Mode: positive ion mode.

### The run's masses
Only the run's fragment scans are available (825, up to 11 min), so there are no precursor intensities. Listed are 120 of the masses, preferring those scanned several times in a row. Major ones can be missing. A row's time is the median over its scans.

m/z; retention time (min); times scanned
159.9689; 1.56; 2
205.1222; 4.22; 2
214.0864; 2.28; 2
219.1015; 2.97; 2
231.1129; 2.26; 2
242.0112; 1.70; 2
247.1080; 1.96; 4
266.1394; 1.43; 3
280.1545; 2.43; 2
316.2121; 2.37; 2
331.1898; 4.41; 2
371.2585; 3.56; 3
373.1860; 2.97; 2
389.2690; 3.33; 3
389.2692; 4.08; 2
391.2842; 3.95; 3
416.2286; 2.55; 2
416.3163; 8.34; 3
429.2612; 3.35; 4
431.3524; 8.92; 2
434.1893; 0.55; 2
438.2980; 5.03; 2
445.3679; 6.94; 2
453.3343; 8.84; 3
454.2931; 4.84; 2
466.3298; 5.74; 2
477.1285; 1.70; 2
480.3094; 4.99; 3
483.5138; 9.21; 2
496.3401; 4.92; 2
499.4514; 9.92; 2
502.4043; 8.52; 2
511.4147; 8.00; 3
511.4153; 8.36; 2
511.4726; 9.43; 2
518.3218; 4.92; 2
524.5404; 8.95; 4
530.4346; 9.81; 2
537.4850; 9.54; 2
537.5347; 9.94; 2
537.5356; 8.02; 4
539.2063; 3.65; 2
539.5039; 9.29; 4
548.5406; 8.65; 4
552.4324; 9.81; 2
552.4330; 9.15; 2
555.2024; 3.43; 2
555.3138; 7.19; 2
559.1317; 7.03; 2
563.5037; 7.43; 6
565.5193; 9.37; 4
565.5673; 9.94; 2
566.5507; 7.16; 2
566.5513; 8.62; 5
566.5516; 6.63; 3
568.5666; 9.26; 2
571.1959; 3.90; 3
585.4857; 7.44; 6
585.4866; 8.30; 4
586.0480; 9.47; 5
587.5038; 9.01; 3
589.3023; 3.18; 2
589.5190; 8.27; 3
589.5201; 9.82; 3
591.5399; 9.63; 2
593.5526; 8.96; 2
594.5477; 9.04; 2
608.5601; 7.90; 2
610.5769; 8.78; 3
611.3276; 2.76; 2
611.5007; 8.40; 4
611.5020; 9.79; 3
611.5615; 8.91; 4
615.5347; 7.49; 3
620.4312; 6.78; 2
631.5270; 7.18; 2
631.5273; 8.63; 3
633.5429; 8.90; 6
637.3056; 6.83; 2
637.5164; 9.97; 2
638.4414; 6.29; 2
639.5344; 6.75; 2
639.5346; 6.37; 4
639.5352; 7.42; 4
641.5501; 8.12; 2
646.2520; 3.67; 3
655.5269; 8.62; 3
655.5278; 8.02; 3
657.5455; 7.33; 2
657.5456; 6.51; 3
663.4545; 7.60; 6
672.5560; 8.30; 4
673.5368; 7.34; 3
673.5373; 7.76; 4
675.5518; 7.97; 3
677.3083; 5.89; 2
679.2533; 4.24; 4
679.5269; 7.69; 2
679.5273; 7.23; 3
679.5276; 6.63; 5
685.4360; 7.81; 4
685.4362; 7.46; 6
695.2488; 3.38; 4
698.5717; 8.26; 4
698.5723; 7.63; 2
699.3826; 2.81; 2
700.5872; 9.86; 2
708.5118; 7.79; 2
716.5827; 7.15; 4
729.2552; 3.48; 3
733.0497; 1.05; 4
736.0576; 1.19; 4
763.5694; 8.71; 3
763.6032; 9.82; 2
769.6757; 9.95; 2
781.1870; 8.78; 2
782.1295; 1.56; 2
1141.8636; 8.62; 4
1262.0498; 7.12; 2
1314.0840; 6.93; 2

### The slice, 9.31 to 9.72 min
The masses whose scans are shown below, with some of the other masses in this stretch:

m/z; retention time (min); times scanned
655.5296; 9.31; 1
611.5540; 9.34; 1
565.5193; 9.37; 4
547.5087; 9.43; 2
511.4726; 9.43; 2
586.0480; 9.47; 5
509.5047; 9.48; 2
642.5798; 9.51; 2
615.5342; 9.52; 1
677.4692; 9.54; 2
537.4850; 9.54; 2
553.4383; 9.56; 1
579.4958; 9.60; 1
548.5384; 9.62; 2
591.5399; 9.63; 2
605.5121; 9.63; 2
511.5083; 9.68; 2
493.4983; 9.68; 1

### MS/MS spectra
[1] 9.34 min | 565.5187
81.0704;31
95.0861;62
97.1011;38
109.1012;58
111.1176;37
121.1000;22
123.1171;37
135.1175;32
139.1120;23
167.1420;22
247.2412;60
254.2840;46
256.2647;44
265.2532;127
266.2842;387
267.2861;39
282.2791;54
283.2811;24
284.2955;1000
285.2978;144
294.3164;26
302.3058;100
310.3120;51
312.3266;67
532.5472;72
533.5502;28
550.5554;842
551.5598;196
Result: Composition C36H69O4+; not identified further. A better scan would help confirm this. Much of the strong signal is not assigned to this ion.

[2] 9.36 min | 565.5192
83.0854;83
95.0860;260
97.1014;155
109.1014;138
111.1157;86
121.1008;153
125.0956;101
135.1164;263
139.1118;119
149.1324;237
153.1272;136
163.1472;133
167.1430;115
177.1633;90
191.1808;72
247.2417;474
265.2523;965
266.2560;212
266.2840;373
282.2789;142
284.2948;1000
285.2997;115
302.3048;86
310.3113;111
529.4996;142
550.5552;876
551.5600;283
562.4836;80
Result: Composition C36H69O4+; not identified further.

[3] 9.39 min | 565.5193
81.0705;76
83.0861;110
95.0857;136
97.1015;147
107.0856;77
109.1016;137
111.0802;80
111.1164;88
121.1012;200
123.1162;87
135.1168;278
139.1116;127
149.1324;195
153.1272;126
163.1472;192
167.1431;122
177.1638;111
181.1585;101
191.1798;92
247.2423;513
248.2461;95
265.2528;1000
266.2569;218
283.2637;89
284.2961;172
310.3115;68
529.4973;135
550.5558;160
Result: Composition C36H69O4+; not identified further. Likely class: Fatty Acyls.
Peak assignments:
  81.0705 C6H9+
  83.0861 C6H11+
  95.0857 C7H11+
  97.1015 C7H13+
  107.0856 C8H11+
  109.1016 C8H13+
  111.0802 C7H11O+
  111.1164 C8H15+
  121.1012 C9H13+
  123.1162 C9H15+
  135.1168 C10H15+
  139.1116 C9H15O+
  149.1324 C11H17+
  153.1272 C10H17O+
  163.1472 C12H19+
  167.1431 C11H19O+
  177.1638 C13H21+
  181.1585 C12H21O+
  191.1798 C14H23+
  247.2423 C18H31+
  265.2528 C18H33O+
  283.2637 C18H35O2+
  529.4973 C36H65O2+

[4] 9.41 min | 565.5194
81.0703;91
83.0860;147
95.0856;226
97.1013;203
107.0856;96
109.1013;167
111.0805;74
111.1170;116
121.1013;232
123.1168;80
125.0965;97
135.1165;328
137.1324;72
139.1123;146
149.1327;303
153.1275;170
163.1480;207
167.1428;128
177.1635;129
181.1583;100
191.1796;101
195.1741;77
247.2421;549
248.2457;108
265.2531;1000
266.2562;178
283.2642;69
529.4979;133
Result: Composition C36H69O4+; not identified further.
Peak assignments:
  81.0703 C6H9+
  83.0860 C6H11+
  95.0856 C7H11+
  97.1013 C7H13+
  107.0856 C8H11+
  109.1013 C8H13+
  111.0805 C7H11O+
  111.1170 C8H15+
  121.1013 C9H13+
  123.1168 C9H15+
  125.0965 C8H13O+
  135.1165 C10H15+
  137.1324 C10H17+
  139.1123 C9H15O+
  149.1327 C11H17+
  153.1275 C10H17O+
  163.1480 C12H19+
  167.1428 C11H19O+
  177.1635 C13H21+
  181.1583 C12H21O+
  191.1796 C14H23+
  195.1741 C13H23O+
  247.2421 C18H31+
  265.2531 C18H33O+
  529.4979 C36H65O2+

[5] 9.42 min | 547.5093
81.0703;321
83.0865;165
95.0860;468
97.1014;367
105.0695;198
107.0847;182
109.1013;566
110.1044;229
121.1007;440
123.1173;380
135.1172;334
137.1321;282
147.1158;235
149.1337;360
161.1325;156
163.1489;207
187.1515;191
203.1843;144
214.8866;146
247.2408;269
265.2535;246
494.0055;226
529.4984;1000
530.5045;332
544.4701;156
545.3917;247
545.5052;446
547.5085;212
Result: Tentative composition C36H67O3+.
Peak assignments:
  81.0703 C6H9+
  95.0860 C7H11+
  97.1014 C7H13+
  105.0695 C8H9+
  107.0847 C8H11+
  109.1013 C8H13+
  121.1007 C9H13+
  123.1173 C9H15+
  135.1172 C10H15+
  137.1321 C10H17+
  161.1325 C12H17+
  163.1489 C12H19+
  265.2535 C18H33O+
  529.4984 C36H65O2+

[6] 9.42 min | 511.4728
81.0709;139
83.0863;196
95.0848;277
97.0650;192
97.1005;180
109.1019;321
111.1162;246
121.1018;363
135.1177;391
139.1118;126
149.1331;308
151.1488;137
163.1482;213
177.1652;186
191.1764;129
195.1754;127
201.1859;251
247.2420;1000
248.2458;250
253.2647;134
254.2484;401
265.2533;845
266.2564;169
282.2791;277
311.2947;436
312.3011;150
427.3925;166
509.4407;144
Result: Composition C32H63O4+; not identified further.
Peak assignments:
  83.0863 C6H11+
  95.0848 C7H11+
  97.0650 C6H9O+
  97.1005 C7H13+
  109.1019 C8H13+
  111.1162 C8H15+
  121.1018 C9H13+
  135.1177 C10H15+
  139.1118 C9H15O+
  149.1331 C11H17+
  151.1488 C11H19+
  163.1482 C12H19+
  247.2420 C18H31+
  265.2533 C18H33O+
  311.2947 C20H39O2+
  427.3925 C30H51O+

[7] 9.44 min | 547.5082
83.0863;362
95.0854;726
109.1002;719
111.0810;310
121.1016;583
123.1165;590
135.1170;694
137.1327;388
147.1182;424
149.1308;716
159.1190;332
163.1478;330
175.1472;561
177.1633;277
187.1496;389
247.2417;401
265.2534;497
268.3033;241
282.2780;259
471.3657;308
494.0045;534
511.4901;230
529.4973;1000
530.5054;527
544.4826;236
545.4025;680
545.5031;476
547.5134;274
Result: Tentative composition C36H67O3+.
Peak assignments:
  83.0863 C6H11+
  95.0854 C7H11+
  109.1002 C8H13+
  111.0810 C7H11O+
  121.1016 C9H13+
  123.1165 C9H15+
  135.1170 C10H15+
  137.1327 C10H17+
  163.1478 C12H19+
  175.1472 C13H19+
  177.1633 C13H21+
  247.2417 C18H31+
  265.2534 C18H33O+
  529.4973 C36H65O2+
  530.5054 C36H66O2+•
  547.5134 C36H67O3+ precursor

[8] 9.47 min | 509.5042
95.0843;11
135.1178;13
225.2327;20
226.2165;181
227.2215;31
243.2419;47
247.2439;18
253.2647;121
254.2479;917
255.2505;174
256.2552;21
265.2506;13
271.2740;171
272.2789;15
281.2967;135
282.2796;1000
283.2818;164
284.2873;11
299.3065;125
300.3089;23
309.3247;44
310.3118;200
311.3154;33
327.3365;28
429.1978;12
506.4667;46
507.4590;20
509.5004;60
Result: Tentatively N-[2-(tetradecanoylamino)ethyl]hexadecanamide, CCCCCCCCCCCCCCCC(=O)NCCNC(=O)CCCCCCCCCCCCC or a related isomer (C32H64N2O2, [M+H]+).
Peak assignments:
  226.2165 C14H28NO+
  253.2647 C16H33N2+
  254.2479 C16H32NO+
  271.2740 C16H35N2O+
  282.2796 C18H36NO+
  299.3065 C18H39N2O+
  509.5004 C32H65N2O2+ precursor

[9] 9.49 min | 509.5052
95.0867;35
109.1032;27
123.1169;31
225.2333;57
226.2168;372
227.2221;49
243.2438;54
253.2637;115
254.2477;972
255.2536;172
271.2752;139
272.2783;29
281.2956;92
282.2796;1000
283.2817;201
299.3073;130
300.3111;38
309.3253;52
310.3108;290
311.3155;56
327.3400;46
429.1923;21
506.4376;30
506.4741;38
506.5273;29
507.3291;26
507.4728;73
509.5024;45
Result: Tentatively N-[2-(tetradecanoylamino)ethyl]hexadecanamide, CCCCCCCCCCCCCCCC(=O)NCCNC(=O)CCCCCCCCCCCCC or a related isomer (C32H64N2O2, [M+H]+). Likely class: Fatty Acyls.
Peak assignments:
  225.2333 C14H29N2+
  226.2168 C14H28NO+
  243.2438 C14H31N2O+
  253.2637 C16H33N2+
  254.2477 C16H32NO+
  271.2752 C16H35N2O+
  281.2956 C18H37N2+
  282.2796 C18H36NO+
  310.3108 C20H40NO+
  509.5024 C32H65N2O2+ precursor

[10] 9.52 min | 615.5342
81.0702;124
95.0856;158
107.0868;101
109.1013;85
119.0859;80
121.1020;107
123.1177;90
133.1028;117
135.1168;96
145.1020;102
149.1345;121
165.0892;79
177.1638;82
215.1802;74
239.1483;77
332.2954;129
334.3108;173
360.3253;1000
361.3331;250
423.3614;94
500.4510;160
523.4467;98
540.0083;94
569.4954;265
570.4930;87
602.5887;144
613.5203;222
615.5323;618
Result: Low-mass fragments fit 135.1168 C10H15+, 119.0859 C9H11+, 109.1013 C8H13+, 95.0856 C7H11+, 81.0702 C6H9+.

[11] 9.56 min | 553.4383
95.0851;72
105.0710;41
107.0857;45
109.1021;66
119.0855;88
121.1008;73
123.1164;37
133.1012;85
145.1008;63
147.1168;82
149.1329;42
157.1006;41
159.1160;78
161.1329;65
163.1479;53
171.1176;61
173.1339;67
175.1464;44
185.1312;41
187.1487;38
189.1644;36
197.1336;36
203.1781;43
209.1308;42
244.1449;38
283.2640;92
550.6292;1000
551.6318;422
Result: Composition C40H57O+; not identified further. Much of the strong signal is not assigned to this ion.

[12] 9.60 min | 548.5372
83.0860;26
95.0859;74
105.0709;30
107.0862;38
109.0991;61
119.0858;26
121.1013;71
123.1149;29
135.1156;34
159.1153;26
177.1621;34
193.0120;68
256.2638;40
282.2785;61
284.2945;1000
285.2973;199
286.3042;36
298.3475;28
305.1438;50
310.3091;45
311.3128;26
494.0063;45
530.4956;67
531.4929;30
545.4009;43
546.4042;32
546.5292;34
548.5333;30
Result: Low-mass fragments fit 121.1013 C9H13+, 95.0859 C7H11+.

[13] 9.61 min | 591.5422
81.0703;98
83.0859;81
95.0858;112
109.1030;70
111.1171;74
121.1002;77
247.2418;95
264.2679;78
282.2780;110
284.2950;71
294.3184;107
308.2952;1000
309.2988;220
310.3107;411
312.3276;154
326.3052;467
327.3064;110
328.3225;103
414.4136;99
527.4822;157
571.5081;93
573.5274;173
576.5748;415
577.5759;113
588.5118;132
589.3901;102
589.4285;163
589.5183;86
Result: Low-mass fragments fit 111.1171 C8H15+, 95.0858 C7H11+, 83.0859 C6H11+, 81.0703 C6H9+.

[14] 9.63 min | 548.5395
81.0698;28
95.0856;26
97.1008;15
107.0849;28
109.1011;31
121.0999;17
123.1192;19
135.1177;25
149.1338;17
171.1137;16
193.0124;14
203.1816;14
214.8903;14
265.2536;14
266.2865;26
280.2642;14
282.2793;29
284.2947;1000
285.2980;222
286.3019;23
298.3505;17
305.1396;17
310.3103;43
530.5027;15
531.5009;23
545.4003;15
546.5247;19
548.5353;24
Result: Tentative composition C36H70NO2+. A better scan would help confirm this.
Peak assignments:
  284.2947 C18H38NO+
  310.3103 C20H40NO+
  548.5353 C36H70NO2+ precursor

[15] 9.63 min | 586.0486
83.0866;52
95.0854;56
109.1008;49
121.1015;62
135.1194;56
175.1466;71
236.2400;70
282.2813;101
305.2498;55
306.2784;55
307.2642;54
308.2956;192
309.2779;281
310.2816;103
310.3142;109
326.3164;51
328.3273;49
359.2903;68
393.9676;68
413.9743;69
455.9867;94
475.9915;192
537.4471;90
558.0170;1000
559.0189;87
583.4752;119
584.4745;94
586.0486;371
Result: Neutral losses: C2H4 to 558.0170. Low-mass fragments fit 121.1015 C9H13+, 95.0854 C7H11+.

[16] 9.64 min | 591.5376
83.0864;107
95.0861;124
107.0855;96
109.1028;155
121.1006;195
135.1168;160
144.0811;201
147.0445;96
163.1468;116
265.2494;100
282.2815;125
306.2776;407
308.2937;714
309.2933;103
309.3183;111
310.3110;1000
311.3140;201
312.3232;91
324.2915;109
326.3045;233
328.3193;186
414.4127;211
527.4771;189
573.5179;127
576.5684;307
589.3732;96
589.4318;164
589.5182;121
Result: Low-mass fragments fit 144.0811 C10H10N+, 135.1168 C10H15+, 107.0855 C8H11+.

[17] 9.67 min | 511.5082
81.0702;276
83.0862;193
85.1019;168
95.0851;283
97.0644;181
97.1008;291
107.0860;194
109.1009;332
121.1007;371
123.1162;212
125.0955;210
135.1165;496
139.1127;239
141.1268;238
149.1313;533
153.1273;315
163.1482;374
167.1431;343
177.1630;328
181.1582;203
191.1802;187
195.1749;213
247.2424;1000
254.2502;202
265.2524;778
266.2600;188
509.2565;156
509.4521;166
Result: Tentative composition C33H67O3+. Another ion of the same compound would help confirm this.
Peak assignments:
  81.0702 C6H9+
  83.0862 C6H11+
  85.1019 C6H13+
  95.0851 C7H11+
  97.0644 C6H9O+
  97.1008 C7H13+
  107.0860 C8H11+
  109.1009 C8H13+
  121.1007 C9H13+
  123.1162 C9H15+
  125.0955 C8H13O+
  135.1165 C10H15+
  139.1127 C9H15O+
  141.1268 C9H17O+
  153.1273 C10H17O+
  163.1482 C12H19+
  167.1431 C11H19O+
  177.1630 C13H21+
  181.1582 C12H21O+
  191.1802 C14H23+
  195.1749 C13H23O+
  247.2424 C18H31+
  265.2524 C18H33O+

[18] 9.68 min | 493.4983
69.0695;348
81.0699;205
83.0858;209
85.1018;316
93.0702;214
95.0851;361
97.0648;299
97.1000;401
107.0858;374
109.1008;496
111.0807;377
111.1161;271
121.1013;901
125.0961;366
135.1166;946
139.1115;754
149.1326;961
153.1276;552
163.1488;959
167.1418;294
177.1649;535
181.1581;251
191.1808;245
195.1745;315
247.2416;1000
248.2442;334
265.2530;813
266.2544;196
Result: C33H65O2+; most likely C33H64O2 as [M+H]+. No structure assigned.
Peak assignments:
  69.0695 C5H9+
  81.0699 C6H9+
  83.0858 C6H11+
  85.1018 C6H13+
  93.0702 C7H9+
  95.0851 C7H11+
  97.0648 C6H9O+
  107.0858 C8H11+
  109.1008 C8H13+
  111.0807 C7H11O+
  111.1161 C8H15+
  121.1013 C9H13+
  125.0961 C8H13O+
  135.1166 C10H15+
  139.1115 C9H15O+
  149.1326 C11H17+
  153.1276 C10H17O+
  163.1488 C12H19+
  181.1581 C12H21O+
  195.1745 C13H23O+
  247.2416 C18H31+
  265.2530 C18H33O+
Chance of each structure for C33H64O2 [M+H]+:
  pentadecyl (Z)-octadec-9-enoate, CCCCCCCCC=CCCCCCCCC(=O)OCCCCCCCCCCCCCCC (0.28)
  12-methyltetradecyl (Z)-octadec-9-enoate, CCCCCCCCC=CCCCCCCCC(=O)OCCCCCCCCCCCC(C)CC (0.14)
  13-methyltetradecyl octadec-10-enoate, CCCCCCCC=CCCCCCCCCC(=O)OCCCCCCCCCCCCC(C)C (0.03)
  other (0.55)

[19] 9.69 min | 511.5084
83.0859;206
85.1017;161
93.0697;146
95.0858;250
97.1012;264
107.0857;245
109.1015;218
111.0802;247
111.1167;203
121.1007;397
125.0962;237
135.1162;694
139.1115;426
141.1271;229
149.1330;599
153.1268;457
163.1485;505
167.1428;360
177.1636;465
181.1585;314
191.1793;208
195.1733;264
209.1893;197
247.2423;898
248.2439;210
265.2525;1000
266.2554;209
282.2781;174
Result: Composition C33H67O3+; not identified further. Another ion of the same compound would help confirm this.
Peak assignments:
  83.0859 C6H11+
  85.1017 C6H13+
  93.0697 C7H9+
  95.0858 C7H11+
  97.1012 C7H13+
  107.0857 C8H11+
  109.1015 C8H13+
  111.0802 C7H11O+
  111.1167 C8H15+
  121.1007 C9H13+
  125.0962 C8H13O+
  135.1162 C10H15+
  139.1115 C9H15O+
  141.1271 C9H17O+
  149.1330 C11H17+
  153.1268 C10H17O+
  163.1485 C12H19+
  167.1428 C11H19O+
  177.1636 C13H21+
  181.1585 C12H21O+
  191.1793 C14H23+
  195.1733 C13H23O+
  209.1893 C14H25O+
  247.2423 C18H31+
  265.2525 C18H33O+

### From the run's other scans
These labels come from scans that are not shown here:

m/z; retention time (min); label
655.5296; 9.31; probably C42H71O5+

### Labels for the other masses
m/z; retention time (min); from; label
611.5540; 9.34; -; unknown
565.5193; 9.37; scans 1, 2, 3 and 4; probably C36H69O4+ (the spectrum may be mixed)
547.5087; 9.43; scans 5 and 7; tentatively C36H67O3+
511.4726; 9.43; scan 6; C32H63O4+
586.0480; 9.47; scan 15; unknown
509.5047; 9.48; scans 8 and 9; tentatively N-[2-(tetradecanoylamino)ethyl]hexadecanamide or an isomer, C32H64N2O2 [M+H]+, usually a lab contaminant
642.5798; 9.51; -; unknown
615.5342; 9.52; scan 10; unknown
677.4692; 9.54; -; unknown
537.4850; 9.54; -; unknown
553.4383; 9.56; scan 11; probably C40H57O+ (the spectrum may be mixed)
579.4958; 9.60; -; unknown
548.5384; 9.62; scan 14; tentatively C36H70NO2+
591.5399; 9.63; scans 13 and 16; unknown
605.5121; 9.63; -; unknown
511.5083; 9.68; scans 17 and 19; tentatively C33H67O3+
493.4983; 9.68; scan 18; probably C33H64O2 [M+H]+